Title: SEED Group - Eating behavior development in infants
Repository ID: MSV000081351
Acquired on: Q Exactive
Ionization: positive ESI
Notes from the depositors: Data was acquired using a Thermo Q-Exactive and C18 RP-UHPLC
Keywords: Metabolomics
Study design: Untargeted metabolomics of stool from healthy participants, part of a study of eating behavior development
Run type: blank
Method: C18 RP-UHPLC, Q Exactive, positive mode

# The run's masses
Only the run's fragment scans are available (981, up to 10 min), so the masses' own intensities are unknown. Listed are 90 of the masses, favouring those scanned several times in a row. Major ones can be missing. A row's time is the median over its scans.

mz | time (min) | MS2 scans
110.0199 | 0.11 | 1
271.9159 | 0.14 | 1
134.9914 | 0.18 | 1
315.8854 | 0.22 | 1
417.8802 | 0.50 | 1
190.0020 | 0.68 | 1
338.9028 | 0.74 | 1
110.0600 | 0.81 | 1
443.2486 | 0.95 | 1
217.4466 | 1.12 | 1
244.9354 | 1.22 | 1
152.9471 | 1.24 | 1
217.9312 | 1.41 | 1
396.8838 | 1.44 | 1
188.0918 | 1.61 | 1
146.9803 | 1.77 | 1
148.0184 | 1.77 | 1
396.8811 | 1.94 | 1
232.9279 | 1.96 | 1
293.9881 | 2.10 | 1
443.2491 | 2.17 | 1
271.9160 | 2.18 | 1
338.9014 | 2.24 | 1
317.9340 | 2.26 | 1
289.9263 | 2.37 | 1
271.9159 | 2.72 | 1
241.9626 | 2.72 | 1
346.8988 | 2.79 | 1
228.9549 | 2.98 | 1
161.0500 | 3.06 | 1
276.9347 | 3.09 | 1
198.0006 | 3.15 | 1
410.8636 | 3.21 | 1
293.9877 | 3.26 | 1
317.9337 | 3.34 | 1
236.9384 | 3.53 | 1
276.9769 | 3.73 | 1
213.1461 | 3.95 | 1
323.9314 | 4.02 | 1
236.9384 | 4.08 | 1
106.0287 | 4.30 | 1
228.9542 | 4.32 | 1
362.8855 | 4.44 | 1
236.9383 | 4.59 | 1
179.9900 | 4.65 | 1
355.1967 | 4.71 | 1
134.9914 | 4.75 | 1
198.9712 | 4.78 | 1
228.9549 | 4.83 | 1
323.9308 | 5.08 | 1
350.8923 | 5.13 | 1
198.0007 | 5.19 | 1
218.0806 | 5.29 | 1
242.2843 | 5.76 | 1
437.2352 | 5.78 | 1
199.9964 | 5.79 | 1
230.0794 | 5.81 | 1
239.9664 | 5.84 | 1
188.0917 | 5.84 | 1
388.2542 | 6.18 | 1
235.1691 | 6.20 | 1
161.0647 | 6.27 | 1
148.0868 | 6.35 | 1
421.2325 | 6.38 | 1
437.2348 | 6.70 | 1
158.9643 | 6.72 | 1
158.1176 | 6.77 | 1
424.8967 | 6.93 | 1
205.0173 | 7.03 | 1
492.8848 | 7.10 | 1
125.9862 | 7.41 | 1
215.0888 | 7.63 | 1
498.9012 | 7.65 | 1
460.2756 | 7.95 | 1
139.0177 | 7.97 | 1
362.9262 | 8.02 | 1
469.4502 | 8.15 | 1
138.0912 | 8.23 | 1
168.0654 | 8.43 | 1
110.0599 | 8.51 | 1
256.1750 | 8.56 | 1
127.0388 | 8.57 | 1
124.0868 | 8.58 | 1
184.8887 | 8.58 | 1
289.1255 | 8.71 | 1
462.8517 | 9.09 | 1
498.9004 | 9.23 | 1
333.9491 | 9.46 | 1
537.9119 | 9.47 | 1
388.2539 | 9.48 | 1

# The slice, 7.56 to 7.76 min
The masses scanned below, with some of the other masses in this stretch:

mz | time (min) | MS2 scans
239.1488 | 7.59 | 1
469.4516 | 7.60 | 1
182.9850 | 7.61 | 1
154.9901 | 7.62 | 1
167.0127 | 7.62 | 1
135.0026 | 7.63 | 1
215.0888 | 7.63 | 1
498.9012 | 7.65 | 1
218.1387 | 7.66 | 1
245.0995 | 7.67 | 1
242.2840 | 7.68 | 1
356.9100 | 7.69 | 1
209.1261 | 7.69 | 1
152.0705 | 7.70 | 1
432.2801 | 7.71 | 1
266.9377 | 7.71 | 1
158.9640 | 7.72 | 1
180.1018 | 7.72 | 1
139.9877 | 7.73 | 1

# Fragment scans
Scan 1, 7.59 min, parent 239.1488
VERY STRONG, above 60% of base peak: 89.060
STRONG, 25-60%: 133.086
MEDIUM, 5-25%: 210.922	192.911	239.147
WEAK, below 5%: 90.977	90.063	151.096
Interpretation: [M+H]+ of C10H22O6, probably pentaethylene glycol, OCCOCCOCCOCCOCCO. Estimated probability 0.86.
Candidates for C10H22O6 [M+H]+, with the chance of each: pentaethylene glycol, OCCOCCOCCOCCOCCO 0.86; none of these 0.14

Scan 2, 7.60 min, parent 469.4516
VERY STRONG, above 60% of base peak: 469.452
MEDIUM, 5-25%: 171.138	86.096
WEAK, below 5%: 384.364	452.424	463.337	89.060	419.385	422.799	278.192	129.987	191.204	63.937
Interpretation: Precursor loses NH3 to 452.424. Best ion formula, uncertain: C32H57N2+.

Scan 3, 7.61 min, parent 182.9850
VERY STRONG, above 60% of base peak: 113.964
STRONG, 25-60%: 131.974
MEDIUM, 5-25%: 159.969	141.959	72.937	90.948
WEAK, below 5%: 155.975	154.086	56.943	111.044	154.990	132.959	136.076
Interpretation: Likely inorganic or metal-containing ion. Estimated probability 0.80.

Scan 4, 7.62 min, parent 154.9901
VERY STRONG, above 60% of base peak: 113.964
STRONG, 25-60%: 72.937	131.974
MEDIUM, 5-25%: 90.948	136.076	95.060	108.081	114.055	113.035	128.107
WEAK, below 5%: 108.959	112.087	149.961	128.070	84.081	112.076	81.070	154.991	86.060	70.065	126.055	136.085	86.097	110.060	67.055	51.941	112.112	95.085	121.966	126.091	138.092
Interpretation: Likely inorganic or metal-containing ion. Estimated probability 0.80.

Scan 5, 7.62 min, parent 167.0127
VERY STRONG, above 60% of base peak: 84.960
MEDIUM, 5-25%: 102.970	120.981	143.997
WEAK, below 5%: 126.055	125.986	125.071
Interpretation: Likely inorganic or metal-containing ion. Estimated probability 0.80.

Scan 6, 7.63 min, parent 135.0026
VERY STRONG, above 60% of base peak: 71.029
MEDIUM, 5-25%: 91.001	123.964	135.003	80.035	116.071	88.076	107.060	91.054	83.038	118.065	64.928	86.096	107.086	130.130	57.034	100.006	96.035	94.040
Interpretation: No formula scored well. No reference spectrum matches.

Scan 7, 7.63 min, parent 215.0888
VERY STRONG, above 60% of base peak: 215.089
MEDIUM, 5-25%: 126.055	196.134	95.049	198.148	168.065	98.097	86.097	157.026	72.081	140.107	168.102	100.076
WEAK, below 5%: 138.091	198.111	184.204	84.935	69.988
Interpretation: Fragments with one fitting formula: 138.091 C8H12NO+, 72.081 C4H10N+. No formula scored well. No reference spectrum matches.

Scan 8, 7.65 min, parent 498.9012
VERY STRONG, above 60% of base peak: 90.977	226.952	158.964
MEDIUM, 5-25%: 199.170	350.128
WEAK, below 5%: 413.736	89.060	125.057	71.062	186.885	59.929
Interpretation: Likely salt cluster ion. Estimated probability 0.96.

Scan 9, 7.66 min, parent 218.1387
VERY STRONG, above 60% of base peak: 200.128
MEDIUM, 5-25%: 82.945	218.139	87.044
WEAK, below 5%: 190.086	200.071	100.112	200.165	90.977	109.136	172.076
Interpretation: Precursor loses H2O to 200.128. Best ion formula, uncertain: C10H20NO4+. Estimated probability 0.78.

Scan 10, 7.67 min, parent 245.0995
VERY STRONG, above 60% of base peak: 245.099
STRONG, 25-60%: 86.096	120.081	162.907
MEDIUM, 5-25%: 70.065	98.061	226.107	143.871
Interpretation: Fragments with one fitting formula: 120.081 C8H10N+, 86.096 C5H12N+, 70.065 C4H8N+. Commonly read as 120.081 (phenylalanine immonium), 86.096 (leucine or isoleucine immonium), 70.065 (proline immonium), though other structures fit. No formula scored well. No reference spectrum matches.

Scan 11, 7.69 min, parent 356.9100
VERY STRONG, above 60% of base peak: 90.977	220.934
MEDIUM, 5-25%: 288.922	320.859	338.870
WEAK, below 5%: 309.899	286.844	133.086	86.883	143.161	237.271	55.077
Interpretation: Likely inorganic or metal-containing ion. Estimated probability 0.80.

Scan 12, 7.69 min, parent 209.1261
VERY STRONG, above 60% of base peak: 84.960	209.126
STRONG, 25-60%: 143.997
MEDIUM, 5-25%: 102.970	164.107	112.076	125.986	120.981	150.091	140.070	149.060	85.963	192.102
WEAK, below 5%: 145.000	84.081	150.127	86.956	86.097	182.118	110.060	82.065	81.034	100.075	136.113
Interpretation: Ion formula C9H18N2NaO2+; adduct and structure open. Another ion of the same compound would help confirm this. Much of the strong signal is not assigned to this ion.

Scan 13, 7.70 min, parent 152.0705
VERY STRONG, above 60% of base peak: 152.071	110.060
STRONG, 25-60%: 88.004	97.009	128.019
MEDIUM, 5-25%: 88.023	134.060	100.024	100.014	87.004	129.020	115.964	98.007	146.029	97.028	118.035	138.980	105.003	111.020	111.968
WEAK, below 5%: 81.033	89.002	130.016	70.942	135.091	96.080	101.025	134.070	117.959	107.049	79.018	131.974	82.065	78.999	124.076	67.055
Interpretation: Precursor loses H2O to 134.060, C2H2O to 110.060. C8H10NO2+; most likely C8H9NO2 as [M+H]+. No structure assigned.

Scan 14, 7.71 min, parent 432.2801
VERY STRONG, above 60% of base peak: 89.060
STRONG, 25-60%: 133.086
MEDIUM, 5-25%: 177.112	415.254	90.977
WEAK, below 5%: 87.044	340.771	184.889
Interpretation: Precursor loses NH3 to 415.254. [M+NH4]+ of C18H38O10, probably Nonaethylene glycol, OCCOCCOCCOCCOCCOCCOCCOCCOCCO. Estimated probability 0.87.
Candidates for C18H38O10 [M+NH4]+, with the chance of each: Nonaethylene glycol, OCCOCCOCCOCCOCCOCCOCCOCCOCCO 0.87; none of these 0.13

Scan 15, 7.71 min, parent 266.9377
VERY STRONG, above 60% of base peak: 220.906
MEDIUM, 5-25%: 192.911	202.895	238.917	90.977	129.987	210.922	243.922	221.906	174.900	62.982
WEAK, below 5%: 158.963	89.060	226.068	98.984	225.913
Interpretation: Likely inorganic or metal-containing ion. Estimated probability 0.80.

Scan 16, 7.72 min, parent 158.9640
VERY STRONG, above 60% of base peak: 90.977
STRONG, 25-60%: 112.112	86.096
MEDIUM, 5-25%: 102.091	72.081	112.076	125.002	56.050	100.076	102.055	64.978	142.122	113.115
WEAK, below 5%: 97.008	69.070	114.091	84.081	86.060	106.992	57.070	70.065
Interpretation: Likely salt cluster ion. A better scan would help confirm this. Estimated probability 0.78.

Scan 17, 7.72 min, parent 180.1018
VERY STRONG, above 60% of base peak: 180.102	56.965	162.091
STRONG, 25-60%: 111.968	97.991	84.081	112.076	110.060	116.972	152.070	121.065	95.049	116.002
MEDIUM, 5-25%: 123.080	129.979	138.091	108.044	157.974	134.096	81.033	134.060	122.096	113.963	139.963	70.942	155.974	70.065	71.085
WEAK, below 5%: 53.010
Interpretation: Precursor loses H2O to 162.091, C2H4 to 152.070, C2H2O to 138.091, CH2O2 to 134.096. C10H14NO2+; most likely C10H13NO2 as [M+H]+. No structure assigned. Estimated probability 0.74.
Candidates for C10H13NO2 [M+H]+, with the chance of each: phenacetin, CCOc1ccc(NC(C)=O)cc1 0.21; none of these 0.79

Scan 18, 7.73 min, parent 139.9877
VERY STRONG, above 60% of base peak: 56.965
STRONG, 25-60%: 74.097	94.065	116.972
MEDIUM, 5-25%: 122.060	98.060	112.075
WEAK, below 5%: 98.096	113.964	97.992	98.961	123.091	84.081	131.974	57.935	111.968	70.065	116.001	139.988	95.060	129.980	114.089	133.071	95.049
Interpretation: No formula scored well. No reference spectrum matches.

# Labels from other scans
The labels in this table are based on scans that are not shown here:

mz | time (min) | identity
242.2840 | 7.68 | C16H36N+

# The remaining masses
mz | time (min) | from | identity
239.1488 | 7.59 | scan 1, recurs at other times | likely pentaethylene glycol, C10H22O6 [M+H]+, usually a lab contaminant (perhaps background, or a peak's tail)
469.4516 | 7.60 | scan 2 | tentatively C32H57N2+
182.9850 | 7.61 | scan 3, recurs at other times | probably an inorganic or metal-containing ion (perhaps background, or a peak's tail)
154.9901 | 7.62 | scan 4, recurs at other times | probably an inorganic or metal-containing ion (perhaps background, or a peak's tail)
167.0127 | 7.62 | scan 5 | probably an inorganic or metal-containing ion
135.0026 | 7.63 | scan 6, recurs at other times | not assigned (perhaps background, or a peak's tail)
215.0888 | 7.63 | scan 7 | not assigned
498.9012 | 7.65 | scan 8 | probably a salt cluster ion
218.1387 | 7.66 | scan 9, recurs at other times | tentatively C10H20NO4+ (perhaps background, or a peak's tail)
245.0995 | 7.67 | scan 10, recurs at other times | not assigned (perhaps background, or a peak's tail)
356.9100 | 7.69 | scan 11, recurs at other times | probably an inorganic or metal-containing ion (perhaps background, or a peak's tail)
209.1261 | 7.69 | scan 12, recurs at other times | probably C9H18N2NaO2+ (the spectrum may be mixed) (perhaps background, or a peak's tail)
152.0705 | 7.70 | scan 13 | probably C8H9NO2 [M+H]+
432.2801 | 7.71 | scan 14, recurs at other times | likely Nonaethylene glycol, C18H38O10 [M+NH4]+, usually a lab contaminant (perhaps background, or a peak's tail)
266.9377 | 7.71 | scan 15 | probably an inorganic or metal-containing ion
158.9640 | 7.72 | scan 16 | probably a salt cluster ion
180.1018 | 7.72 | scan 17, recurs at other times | probably C10H13NO2 [M+H]+ (perhaps background, or a peak's tail)
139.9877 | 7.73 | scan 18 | not assigned